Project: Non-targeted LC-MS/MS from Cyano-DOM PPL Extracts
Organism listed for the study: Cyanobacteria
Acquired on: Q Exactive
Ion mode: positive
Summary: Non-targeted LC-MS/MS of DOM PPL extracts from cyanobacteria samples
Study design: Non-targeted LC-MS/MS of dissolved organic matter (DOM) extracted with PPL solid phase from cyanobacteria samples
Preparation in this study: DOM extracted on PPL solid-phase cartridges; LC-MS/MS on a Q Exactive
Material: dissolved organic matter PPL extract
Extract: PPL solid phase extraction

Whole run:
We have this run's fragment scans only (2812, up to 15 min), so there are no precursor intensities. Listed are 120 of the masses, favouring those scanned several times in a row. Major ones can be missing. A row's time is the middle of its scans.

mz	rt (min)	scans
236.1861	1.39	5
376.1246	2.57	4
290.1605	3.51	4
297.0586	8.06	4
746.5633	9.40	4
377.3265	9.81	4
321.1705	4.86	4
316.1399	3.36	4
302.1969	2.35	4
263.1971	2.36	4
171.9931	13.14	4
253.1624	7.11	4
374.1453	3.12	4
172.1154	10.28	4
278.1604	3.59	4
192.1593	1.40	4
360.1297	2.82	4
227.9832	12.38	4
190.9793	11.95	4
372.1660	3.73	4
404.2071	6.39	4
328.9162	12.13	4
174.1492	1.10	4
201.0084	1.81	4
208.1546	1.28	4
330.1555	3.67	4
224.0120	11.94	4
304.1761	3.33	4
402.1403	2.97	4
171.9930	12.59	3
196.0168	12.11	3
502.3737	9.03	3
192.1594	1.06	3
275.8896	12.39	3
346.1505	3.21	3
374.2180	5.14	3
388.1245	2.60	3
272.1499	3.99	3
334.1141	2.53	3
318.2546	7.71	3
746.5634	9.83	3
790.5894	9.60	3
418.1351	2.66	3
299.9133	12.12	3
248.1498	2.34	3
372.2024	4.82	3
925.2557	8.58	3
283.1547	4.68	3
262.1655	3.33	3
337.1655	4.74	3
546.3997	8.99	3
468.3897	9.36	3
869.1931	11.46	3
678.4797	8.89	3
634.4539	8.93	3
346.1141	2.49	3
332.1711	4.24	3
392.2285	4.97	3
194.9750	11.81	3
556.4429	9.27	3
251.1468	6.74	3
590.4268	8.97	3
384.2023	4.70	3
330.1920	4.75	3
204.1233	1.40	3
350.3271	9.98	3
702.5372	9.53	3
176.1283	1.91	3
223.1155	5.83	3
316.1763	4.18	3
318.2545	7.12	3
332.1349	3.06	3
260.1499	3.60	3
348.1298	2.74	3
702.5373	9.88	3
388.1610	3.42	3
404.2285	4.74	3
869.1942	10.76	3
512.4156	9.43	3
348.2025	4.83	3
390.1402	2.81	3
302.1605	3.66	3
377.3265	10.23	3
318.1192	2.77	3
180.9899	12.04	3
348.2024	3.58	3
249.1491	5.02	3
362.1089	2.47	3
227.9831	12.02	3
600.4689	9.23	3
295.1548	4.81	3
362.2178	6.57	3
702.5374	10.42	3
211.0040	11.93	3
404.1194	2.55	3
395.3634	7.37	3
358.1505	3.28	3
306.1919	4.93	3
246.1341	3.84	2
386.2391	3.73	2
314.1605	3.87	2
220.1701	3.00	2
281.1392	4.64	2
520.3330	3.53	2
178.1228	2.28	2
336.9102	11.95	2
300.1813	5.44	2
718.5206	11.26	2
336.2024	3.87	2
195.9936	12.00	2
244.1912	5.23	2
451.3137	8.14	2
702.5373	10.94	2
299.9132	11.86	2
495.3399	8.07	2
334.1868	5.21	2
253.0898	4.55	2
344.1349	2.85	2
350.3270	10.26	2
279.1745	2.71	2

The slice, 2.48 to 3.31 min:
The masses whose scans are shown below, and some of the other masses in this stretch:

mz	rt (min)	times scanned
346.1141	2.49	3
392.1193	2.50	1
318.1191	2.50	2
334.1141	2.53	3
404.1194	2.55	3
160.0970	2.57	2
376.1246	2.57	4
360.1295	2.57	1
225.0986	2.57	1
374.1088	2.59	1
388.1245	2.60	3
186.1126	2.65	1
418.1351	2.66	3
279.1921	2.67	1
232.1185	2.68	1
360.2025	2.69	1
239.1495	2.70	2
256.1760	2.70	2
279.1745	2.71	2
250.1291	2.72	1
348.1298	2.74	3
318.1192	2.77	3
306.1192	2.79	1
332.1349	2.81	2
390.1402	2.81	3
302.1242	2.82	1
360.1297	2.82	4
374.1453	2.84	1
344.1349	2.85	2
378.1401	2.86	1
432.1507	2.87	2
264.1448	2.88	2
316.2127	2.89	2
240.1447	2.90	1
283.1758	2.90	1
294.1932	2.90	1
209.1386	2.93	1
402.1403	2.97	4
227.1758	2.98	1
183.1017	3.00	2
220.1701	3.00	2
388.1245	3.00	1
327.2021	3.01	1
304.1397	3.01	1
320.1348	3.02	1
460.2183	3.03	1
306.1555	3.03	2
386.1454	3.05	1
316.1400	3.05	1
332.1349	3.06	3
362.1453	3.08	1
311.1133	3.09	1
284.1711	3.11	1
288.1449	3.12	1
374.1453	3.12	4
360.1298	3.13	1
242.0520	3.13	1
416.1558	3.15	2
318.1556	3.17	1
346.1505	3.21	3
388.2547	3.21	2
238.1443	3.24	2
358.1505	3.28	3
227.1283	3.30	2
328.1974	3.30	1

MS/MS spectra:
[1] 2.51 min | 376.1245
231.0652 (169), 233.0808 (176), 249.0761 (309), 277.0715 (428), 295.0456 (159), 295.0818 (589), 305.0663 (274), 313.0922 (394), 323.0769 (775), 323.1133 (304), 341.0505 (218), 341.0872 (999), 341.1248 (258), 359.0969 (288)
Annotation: C15H22NO10+; most likely C15H18O10 as [M+NH4]+. No structure assigned.
Peak assignments:
  m/z 359.0969 C15H19O10+ (loss of NH3)
  m/z 341.0872 C15H17O9+ (loss of H2O + NH3)
  m/z 323.0769 C15H15O8+ (loss of 2 H2O + NH3)
  m/z 313.0922 C14H17O8+ (loss of CH5NO2)
  m/z 305.0663 C15H13O7+
  m/z 295.0818 C14H15O7+
  m/z 295.0456 C13H11O8+
  m/z 277.0715 C14H13O6+
  m/z 249.0761 C13H13O5+
  m/z 233.0808 C13H13O4+
  m/z 231.0652 C13H11O4+

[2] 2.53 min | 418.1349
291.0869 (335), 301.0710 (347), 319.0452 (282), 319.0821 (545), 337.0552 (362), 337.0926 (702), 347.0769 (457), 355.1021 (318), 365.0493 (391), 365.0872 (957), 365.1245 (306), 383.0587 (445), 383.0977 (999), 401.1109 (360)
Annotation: C17H24NO11+; most likely C17H20O11 as [M+NH4]+. No structure assigned.
Peak assignments:
  m/z 401.1109 C17H21O11+ (loss of NH3)
  m/z 383.0977 C17H19O10+ (loss of H2O + NH3)
  m/z 365.0872 C17H17O9+ (loss of 2 H2O + NH3)
  m/z 355.1021 C16H19O9+ (loss of CH5NO2)
  m/z 347.0769 C17H15O8+
  m/z 337.0926 C16H17O8+
  m/z 337.0552 C15H13O9+
  m/z 319.0821 C16H15O7+
  m/z 319.0452 C15H11O8+
  m/z 301.0710 C16H13O6+
  m/z 291.0869 C15H15O6+

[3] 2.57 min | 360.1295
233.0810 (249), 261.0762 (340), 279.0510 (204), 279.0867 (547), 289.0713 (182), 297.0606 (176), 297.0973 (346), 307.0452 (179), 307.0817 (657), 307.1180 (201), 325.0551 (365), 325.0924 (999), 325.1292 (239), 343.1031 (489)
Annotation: C15H22NO9+; most likely C15H18O9 as [M+NH4]+. No structure assigned.
Peak assignments:
  m/z 343.1031 C15H19O9+ (loss of NH3)
  m/z 325.0924 C15H17O8+ (loss of H2O + NH3)
  m/z 307.0817 C15H15O7+ (loss of 2 H2O + NH3)
  m/z 297.0973 C14H17O7+ (loss of CH5NO2)
  m/z 297.0606 C13H13O8+
  m/z 289.0713 C15H13O6+
  m/z 279.0867 C14H15O6+
  m/z 279.0510 C13H11O7+
  m/z 261.0762 C14H13O5+
  m/z 233.0810 C13H13O4+

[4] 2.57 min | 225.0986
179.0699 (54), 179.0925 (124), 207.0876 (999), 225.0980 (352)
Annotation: C9H13N4O3+; most likely C9H12N4O3 as [M+H]+. No structure assigned.
Peak assignments:
  m/z 225.0980 C9H13N4O3+ (precursor)
  m/z 207.0876 C9H11N4O2+ (loss of H2O)
  m/z 179.0925 C8H11N4O+ (loss of CH2O2)

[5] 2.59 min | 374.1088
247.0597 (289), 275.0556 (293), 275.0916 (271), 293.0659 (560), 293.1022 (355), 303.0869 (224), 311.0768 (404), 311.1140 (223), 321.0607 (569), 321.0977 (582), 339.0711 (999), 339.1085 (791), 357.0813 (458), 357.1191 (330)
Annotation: C15H20NO10+; most likely C15H16O10 as [M+NH4]+. No structure assigned.
Peak assignments:
  m/z 357.0813 C15H17O10+ (loss of NH3)
  m/z 339.0711 C15H15O9+ (loss of H2O + NH3)
  m/z 321.0607 C15H13O8+ (loss of 2 H2O + NH3)
  m/z 311.0768 C14H15O8+ (loss of CH5NO2)
  m/z 293.0659 C14H13O7+
  m/z 275.0556 C14H11O6+
  m/z 247.0597 C13H11O5+

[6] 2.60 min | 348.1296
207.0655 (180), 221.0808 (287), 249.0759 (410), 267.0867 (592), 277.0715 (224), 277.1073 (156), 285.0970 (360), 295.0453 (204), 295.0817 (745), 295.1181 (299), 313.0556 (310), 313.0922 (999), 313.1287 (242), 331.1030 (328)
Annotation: C14H22NO9+; most likely C14H18O9 as [M+NH4]+. No structure assigned.
Peak assignments:
  m/z 331.1030 C14H19O9+ (loss of NH3)
  m/z 313.0922 C14H17O8+ (loss of H2O + NH3)
  m/z 295.0817 C14H15O7+ (loss of 2 H2O + NH3)
  m/z 285.0970 C13H17O7+ (loss of CH5NO2)
  m/z 277.0715 C14H13O6+
  m/z 267.0867 C13H15O6+
  m/z 249.0759 C13H13O5+
  m/z 221.0808 C12H13O4+
  m/z 207.0655 C11H11O4+

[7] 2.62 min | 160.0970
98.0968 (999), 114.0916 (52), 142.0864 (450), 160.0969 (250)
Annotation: C7H14NO3+; most likely C7H13NO3 as [M+H]+. No structure assigned.
Ranked candidates for C7H13NO3 [M+H]+:
  7-amino-3-oxoheptanoic acid, NCCCCC(=O)CC(=O)O: 0.10
  other: 0.90
Peak assignments:
  m/z 160.0969 C7H14NO3+ (precursor)
  m/z 142.0864 C7H12NO2+ (loss of H2O)
  m/z 114.0916 C6H12NO+ (loss of CH2O2)
  m/z 98.0968 C6H12N+ (loss of CH2O3)

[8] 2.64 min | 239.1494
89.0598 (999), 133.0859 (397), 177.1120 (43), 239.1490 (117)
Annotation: Likely pentaethylene glycol, OCCOCCOCCOCCOCCO (C10H22O6, [M+H]+). Likely class: Organooxygen compounds.
Ranked candidates for C10H22O6 [M+H]+:
  pentaethylene glycol, OCCOCCOCCOCCOCCO: 0.90
  other: 0.10
Peak assignments:
  m/z 239.1490 C10H23O6+ (precursor)
  m/z 177.1120 C8H17O4+ (piece *CCOCCOCCOCCO)
  m/z 133.0859 C6H13O3+ (piece *CCOCCOCCO)
  m/z 89.0598 C4H9O2+ (piece *CCOCCO)

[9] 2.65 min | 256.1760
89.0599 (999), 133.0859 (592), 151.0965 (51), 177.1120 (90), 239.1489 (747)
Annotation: Comes out with scan 8, and the two masses fit one molecule, C10H22O6, as [M+H]+ there and [M+NH4]+ here. pentaethylene glycol, OCCOCCOCCOCCOCCO; C10H22O6, [M+NH4]+. No standard was run. Likely class: Organooxygen compounds.
Ranked candidates for C10H22O6 [M+NH4]+:
  pentaethylene glycol, OCCOCCOCCOCCOCCO: 0.91
  other: 0.09
Peak assignments:
  m/z 239.1489 C10H23O6+ (loss of NH3)
  m/z 177.1120 C8H17O4+ (piece *CCOCCOCCOCCO)
  m/z 151.0965 C6H15O4+ (piece *OCCOCCOCCO)
  m/z 133.0859 C6H13O3+ (piece *CCOCCOCCO)
  m/z 89.0599 C4H9O2+ (piece *CCOCCO)

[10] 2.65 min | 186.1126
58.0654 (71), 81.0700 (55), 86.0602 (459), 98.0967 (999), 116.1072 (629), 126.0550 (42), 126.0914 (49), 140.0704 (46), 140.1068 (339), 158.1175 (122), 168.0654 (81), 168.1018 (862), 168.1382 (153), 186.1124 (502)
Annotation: Ion formula C9H16NO3+; adduct and structure open.
Peak assignments:
  m/z 186.1124 C9H16NO3+ (precursor)
  m/z 168.1018 C9H14NO2+ (loss of H2O)
  m/z 158.1175 C8H16NO2+ (loss of CO)
  m/z 140.1068 C8H14NO+ (loss of CH2O2)
  m/z 140.0704 C7H10NO2+ (loss of C2H6O)
  m/z 126.0914 C7H12NO+ (loss of C2H4O2)
  m/z 126.0550 C6H8NO2+ (loss of C3H8O)
  m/z 116.1072 C6H14NO+ (loss of C3H2O2)
  m/z 98.0967 C6H12N+ (loss of C3H4O3)
  m/z 86.0602 C4H8NO+
  m/z 81.0700 C6H9+
  m/z 58.0654 C3H8N+

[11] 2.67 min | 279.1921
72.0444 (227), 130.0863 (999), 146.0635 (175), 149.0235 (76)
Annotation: Best ion formula, uncertain: C12H27N2O5+. This ion alone may not settle the call.
Peak assignments:
  m/z 130.0863 C6H12NO2+
  m/z 72.0444 C3H6NO+

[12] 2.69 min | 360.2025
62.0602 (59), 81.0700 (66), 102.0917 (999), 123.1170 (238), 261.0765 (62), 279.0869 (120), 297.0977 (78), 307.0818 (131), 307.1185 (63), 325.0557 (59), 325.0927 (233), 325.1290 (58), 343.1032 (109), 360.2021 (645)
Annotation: C17H30NO7+; most likely C17H29NO7 as [M+H]+. No structure assigned.
Peak assignments:
  m/z 360.2021 C17H30NO7+ (precursor)
  m/z 123.1170 C9H15+
  m/z 102.0917 C5H12NO+
  m/z 81.0700 C6H9+
  m/z 62.0602 C2H8NO+

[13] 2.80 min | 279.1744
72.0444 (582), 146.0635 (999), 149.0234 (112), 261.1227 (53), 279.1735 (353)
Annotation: Candidate ion formulas, none certain: C12H27N2O3S+, score 0.61. If right, neutral C12H26N2O3S, [M+H]+. Under C12H27N2O3S+: assigned ions: 146.0635 C6H12NOS+, 72.0444 C3H6NO+.

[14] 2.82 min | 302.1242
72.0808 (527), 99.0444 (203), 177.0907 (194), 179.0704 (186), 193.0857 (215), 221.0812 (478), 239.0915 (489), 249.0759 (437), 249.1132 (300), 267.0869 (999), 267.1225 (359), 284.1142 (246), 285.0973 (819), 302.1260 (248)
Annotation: Best ion formula, uncertain: C13H20NO7+.
Peak assignments:
  m/z 302.1260 C13H20NO7+ (precursor)
  m/z 285.0973 C13H17O7+ (loss of NH3)
  m/z 284.1142 C13H18NO6+ (loss of H2O)
  m/z 267.0869 C13H15O6+ (loss of H2O + NH3)
  m/z 249.0759 C13H13O5+ (loss of 2 H2O + NH3)
  m/z 239.0915 C12H15O5+ (loss of CH5NO2)
  m/z 221.0812 C12H13O4+
  m/z 193.0857 C11H13O3+
  m/z 179.0704 C10H11O3+
  m/z 177.0907 C11H13O2+
  m/z 99.0444 C5H7O2+

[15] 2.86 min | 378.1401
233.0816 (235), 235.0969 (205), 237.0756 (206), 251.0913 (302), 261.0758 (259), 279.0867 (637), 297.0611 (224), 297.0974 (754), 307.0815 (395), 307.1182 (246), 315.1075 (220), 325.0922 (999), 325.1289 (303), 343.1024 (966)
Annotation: C15H24NO10+; most likely C15H20O10 as [M+NH4]+. No structure assigned.
Peak assignments:
  m/z 343.1024 C15H19O9+ (loss of H2O + NH3)
  m/z 325.0922 C15H17O8+ (loss of 2 H2O + NH3)
  m/z 315.1075 C14H19O8+ (loss of CH5NO2)
  m/z 307.0815 C15H15O7+
  m/z 297.0974 C14H17O7+
  m/z 297.0611 C13H13O8+
  m/z 279.0867 C14H15O6+
  m/z 261.0758 C14H13O5+
  m/z 251.0913 C13H15O5+
  m/z 237.0756 C12H13O5+
  m/z 235.0969 C13H15O4+
  m/z 233.0816 C13H13O4+

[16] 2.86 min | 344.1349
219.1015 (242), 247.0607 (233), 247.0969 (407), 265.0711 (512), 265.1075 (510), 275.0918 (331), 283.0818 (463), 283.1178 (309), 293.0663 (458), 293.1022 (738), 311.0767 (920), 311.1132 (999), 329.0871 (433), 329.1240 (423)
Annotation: C15H22NO8+; most likely C15H18O8 as [M+NH4]+. No structure assigned. A better scan would help confirm this.
Peak assignments:
  m/z 283.1178 C14H19O6+ (loss of CH3NO2)
  m/z 283.0818 C13H15O7+ (loss of C2H7NO)
  m/z 265.1075 C14H17O5+ (loss of CH5NO3)
  m/z 265.0711 C13H13O6+
  m/z 247.0969 C14H15O4+
  m/z 247.0607 C13H11O5+
  m/z 219.1015 C13H15O3+

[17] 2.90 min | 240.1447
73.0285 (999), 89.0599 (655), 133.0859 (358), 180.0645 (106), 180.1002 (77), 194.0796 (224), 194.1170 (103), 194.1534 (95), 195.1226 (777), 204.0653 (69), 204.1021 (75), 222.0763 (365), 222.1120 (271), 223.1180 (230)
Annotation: Likely 2-[2-[2-(2-hydroxyethoxy)ethoxy]ethoxy]ethyl formate, O=COCCOCCOCCOCCO (C9H18O6, [M+NH4]+). Likely class: Carboxylic acids and derivatives.
Ranked candidates for C9H18O6 [M+NH4]+:
  2-[2-[2-(2-hydroxyethoxy)ethoxy]ethoxy]ethyl formate, O=COCCOCCOCCOCCO: 0.70
  other: 0.30
Peak assignments:
  m/z 223.1180 C9H19O6+ (loss of NH3)
  m/z 195.1226 C8H19O5+ (loss of CH3NO)
  m/z 133.0859 C6H13O3+ (piece *CCOCCOCCO)
  m/z 89.0599 C4H9O2+ (piece *CCOCCO)
  m/z 73.0285 C3H5O2+

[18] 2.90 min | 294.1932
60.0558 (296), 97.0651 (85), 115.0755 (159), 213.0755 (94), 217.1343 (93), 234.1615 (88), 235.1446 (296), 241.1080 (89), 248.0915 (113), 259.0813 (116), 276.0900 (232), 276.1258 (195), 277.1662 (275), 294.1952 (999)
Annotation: Precursor loses NH3 to 277.1662.

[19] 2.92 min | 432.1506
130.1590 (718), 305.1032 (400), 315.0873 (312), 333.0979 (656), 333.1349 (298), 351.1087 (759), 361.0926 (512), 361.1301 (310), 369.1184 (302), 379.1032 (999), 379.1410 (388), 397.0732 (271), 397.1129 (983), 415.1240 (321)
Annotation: Best ion formula, uncertain: C19H22N5O7+.
Peak assignments:
  m/z 415.1240 C19H19N4O7+ (loss of NH3)
  m/z 397.1129 C19H17N4O6+ (loss of H2O + NH3)
  m/z 379.1032 C19H15N4O5+ (loss of 2 H2O + NH3)
  m/z 369.1184 C18H17N4O5+ (loss of CH5NO2)
  m/z 361.0926 C19H13N4O4+
  m/z 351.1087 C18H15N4O4+

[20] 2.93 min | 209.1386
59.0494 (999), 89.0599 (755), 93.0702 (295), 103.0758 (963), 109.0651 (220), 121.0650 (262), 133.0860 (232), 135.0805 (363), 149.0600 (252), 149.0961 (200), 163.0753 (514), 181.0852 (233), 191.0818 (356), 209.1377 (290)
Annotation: Tentatively COCCOCCOCCOCCO or a related isomer (C9H20O5, [M+H]+).
Ranked candidates for C9H20O5 [M+H]+:
  COCCOCCOCCOCCO: 0.13
  other: 0.87
Peak assignments:
  m/z 209.1377 C9H21O5+ (precursor)
  m/z 133.0860 C6H13O3+ (loss of C3H8O2)
  m/z 121.0650 C8H9O+
  m/z 109.0651 C7H9O+
  m/z 103.0758 C5H11O2+
  m/z 93.0702 C7H9+
  m/z 89.0599 C4H9O2+
  m/z 59.0494 C3H7O+

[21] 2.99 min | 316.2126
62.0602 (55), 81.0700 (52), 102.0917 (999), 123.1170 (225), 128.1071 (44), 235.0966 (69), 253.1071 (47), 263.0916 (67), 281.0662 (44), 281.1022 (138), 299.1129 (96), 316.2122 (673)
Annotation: C16H30NO5+; most likely C16H29NO5 as [M+H]+. No structure assigned.
Peak assignments:
  m/z 316.2122 C16H30NO5+ (precursor)
  m/z 128.1071 C7H14NO+
  m/z 123.1170 C9H15+
  m/z 102.0917 C5H12NO+
  m/z 81.0700 C6H9+
  m/z 62.0602 C2H8NO+

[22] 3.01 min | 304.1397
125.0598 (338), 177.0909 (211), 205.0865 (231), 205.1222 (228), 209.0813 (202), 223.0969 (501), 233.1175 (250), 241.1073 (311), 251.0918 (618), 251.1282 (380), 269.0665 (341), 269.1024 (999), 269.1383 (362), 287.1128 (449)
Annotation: C13H22NO7+; most likely C13H18O7 as [M+NH4]+. No structure assigned.
Peak assignments:
  m/z 287.1128 C13H19O7+ (loss of NH3)
  m/z 269.1024 C13H17O6+ (loss of H2O + NH3)
  m/z 251.0918 C13H15O5+ (loss of 2 H2O + NH3)
  m/z 241.1073 C12H17O5+ (loss of CH5NO2)
  m/z 223.0969 C12H15O4+
  m/z 209.0813 C11H13O4+
  m/z 205.0865 C12H13O3+
  m/z 177.0909 C11H13O2+
  m/z 125.0598 C7H9O2+

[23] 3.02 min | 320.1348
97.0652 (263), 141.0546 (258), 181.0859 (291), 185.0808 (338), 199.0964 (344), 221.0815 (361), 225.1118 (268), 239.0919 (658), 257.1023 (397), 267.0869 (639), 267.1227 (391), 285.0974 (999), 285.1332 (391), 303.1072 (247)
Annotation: C13H22NO8+; most likely C13H18O8 as [M+NH4]+. No structure assigned.
Peak assignments:
  m/z 303.1072 C13H19O8+ (loss of NH3)
  m/z 285.0974 C13H17O7+ (loss of H2O + NH3)
  m/z 267.0869 C13H15O6+ (loss of 2 H2O + NH3)
  m/z 257.1023 C12H17O6+ (loss of CH5NO2)
  m/z 239.0919 C12H15O5+
  m/z 225.1118 C12H17O4+ (loss of CH5NO4)
  m/z 221.0815 C12H13O4+
  m/z 199.0964 C10H15O4+
  m/z 185.0808 C9H13O4+
  m/z 181.0859 C10H13O3+
  m/z 141.0546 C7H9O3+
  m/z 97.0652 C6H9O+

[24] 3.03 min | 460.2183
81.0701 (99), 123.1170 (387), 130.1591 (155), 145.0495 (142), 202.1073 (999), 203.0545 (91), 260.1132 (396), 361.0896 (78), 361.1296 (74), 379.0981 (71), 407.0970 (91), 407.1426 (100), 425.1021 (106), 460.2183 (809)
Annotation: Fragments with one fitting formula: 130.1591 C8H20N+, 123.1170 C9H15+, 81.0701 C6H9+. Candidate ion formulas, none certain: C21H34NO10+, score 0.22.

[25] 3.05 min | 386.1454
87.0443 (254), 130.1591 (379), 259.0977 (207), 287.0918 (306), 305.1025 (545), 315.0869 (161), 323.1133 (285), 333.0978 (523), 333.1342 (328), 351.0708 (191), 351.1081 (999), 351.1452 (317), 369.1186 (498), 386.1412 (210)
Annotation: C17H24NO9+; most likely C17H20O9 as [M+NH4]+. No structure assigned.
Peak assignments:
  m/z 386.1412 C17H24NO9+ (precursor)
  m/z 369.1186 C17H21O9+ (loss of NH3)
  m/z 351.1081 C17H19O8+ (loss of H2O + NH3)
  m/z 333.0978 C17H17O7+ (loss of 2 H2O + NH3)
  m/z 323.1133 C16H19O7+ (loss of CH5NO2)
  m/z 315.0869 C17H15O6+
  m/z 305.1025 C16H17O6+
  m/z 287.0918 C16H15O5+
  m/z 259.0977 C15H15O4+
  m/z 87.0443 C4H7O2+

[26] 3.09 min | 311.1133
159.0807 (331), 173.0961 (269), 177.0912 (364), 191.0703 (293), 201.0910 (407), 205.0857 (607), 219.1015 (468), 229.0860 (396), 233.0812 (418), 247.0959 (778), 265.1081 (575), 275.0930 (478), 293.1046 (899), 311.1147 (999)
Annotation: C15H19O7+; most likely C15H18O7 as [M+H]+. No structure assigned.
Peak assignments:
  m/z 311.1147 C15H19O7+ (precursor)
  m/z 275.0930 C15H15O5+ (loss of 2 H2O)
  m/z 265.1081 C14H17O5+ (loss of CH2O2)
  m/z 247.0959 C14H15O4+ (loss of CH2O2 + H2O)
  m/z 233.0812 C13H13O4+ (loss of C2H6O3)
  m/z 229.0860 C14H13O3+
  m/z 219.1015 C13H15O3+ (loss of C2H4O4)
  m/z 205.0857 C12H13O3+
  m/z 201.0910 C13H13O2+
  m/z 191.0703 C11H11O3+
  m/z 177.0912 C11H13O2+
  m/z 173.0961 C12H13O+
  m/z 159.0807 C11H11O+

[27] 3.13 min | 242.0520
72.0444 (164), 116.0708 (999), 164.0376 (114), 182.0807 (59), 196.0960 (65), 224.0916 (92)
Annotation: Best ion formula, uncertain: C7H16NO4S2+.
Peak assignments:
  m/z 164.0376 C5H10NO3S+ (loss of C2H6OS)
  m/z 116.0708 C5H10NO2+
  m/z 72.0444 C3H6NO+

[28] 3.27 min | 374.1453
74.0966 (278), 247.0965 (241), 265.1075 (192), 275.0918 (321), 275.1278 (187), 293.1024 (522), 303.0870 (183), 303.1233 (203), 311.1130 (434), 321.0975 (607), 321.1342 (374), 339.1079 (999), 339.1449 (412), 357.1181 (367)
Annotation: Ion formula C16H24NO9+; adduct and structure open.
Peak assignments:
  m/z 357.1181 C16H21O9+ (loss of NH3)
  m/z 339.1079 C16H19O8+ (loss of H2O + NH3)
  m/z 321.0975 C16H17O7+ (loss of 2 H2O + NH3)
  m/z 311.1130 C15H19O7+ (loss of CH5NO2)
  m/z 303.0870 C16H15O6+
  m/z 293.1024 C15H17O6+
  m/z 275.0918 C15H15O5+
  m/z 265.1075 C14H17O5+
  m/z 247.0965 C14H15O4+

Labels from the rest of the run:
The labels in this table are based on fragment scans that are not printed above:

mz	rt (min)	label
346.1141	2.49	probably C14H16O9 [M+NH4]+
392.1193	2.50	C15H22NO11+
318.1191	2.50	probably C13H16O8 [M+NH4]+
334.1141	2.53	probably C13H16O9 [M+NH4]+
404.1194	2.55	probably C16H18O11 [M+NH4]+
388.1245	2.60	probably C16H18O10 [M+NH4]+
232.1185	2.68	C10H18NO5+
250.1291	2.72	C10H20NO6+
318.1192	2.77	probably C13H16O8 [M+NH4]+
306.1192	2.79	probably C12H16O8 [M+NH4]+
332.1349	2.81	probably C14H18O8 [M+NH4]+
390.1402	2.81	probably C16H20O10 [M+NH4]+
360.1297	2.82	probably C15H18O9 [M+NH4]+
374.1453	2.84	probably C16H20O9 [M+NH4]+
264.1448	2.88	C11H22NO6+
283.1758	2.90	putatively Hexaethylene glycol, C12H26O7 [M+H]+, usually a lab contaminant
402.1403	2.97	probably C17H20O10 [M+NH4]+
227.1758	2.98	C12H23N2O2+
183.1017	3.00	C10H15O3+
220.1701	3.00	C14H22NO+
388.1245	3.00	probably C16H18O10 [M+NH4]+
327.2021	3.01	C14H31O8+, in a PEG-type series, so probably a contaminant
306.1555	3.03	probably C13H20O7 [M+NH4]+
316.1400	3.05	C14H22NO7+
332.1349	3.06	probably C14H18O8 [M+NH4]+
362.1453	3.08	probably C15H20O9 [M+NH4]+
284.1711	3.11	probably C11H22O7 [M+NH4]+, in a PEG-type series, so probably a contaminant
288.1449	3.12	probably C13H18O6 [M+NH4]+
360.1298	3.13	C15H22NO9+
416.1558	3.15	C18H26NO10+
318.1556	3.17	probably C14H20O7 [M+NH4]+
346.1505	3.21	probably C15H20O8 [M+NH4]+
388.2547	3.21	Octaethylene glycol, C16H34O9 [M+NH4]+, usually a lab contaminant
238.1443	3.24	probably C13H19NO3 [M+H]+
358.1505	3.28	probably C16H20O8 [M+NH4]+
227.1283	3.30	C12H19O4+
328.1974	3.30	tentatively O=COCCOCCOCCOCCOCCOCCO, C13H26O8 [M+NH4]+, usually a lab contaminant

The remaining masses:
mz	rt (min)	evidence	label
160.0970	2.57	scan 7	probably C7H13NO3 [M+H]+
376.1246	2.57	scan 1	probably C15H18O10 [M+NH4]+
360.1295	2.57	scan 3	probably C15H18O9 [M+NH4]+
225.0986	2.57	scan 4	probably C9H12N4O3 [M+H]+
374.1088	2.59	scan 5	probably C15H16O10 [M+NH4]+
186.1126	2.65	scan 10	C9H16NO3+
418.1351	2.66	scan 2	probably C17H20O11 [M+NH4]+
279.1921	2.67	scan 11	tentatively C12H27N2O5+
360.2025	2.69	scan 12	probably C17H29NO7 [M+H]+
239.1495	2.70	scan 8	likely pentaethylene glycol, C10H22O6 [M+H]+, usually a lab contaminant
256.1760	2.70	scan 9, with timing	probably [M+NH4]+ of the molecule that gives 239.1495 (likely pentaethylene glycol), usually a lab contaminant
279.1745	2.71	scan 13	unlabelled
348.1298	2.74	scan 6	probably C14H18O9 [M+NH4]+
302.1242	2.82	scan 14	tentatively C13H20NO7+
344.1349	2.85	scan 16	probably C15H18O8 [M+NH4]+
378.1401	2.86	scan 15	probably C15H20O10 [M+NH4]+
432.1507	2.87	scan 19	tentatively C19H22N5O7+
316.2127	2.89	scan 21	probably C16H29NO5 [M+H]+
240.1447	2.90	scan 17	likely 2-[2-[2-(2-hydroxyethoxy)ethoxy]ethoxy]ethyl formate, C9H18O6 [M+NH4]+, usually a lab contaminant
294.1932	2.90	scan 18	unlabelled
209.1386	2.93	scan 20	tentatively COCCOCCOCCOCCO or an isomer, C9H20O5 [M+H]+, usually a lab contaminant
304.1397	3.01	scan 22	probably C13H18O7 [M+NH4]+
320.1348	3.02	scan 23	probably C13H18O8 [M+NH4]+
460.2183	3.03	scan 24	unlabelled
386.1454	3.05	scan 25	probably C17H20O9 [M+NH4]+
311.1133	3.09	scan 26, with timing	probably C15H18O7 [M+H]+, though it may just be [M+Na]+ of the molecule that gives 306.1555 (C13H20O7)
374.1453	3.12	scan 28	C16H24NO9+
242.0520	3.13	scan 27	tentatively C7H16NO4S2+

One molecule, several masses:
- At 2.70 min, 2 masses probably come from one molecule, likely pentaethylene glycol (C10H22O6), usually a lab contaminant: 239.1495 [M+H]+ and 256.1760 [M+NH4]+.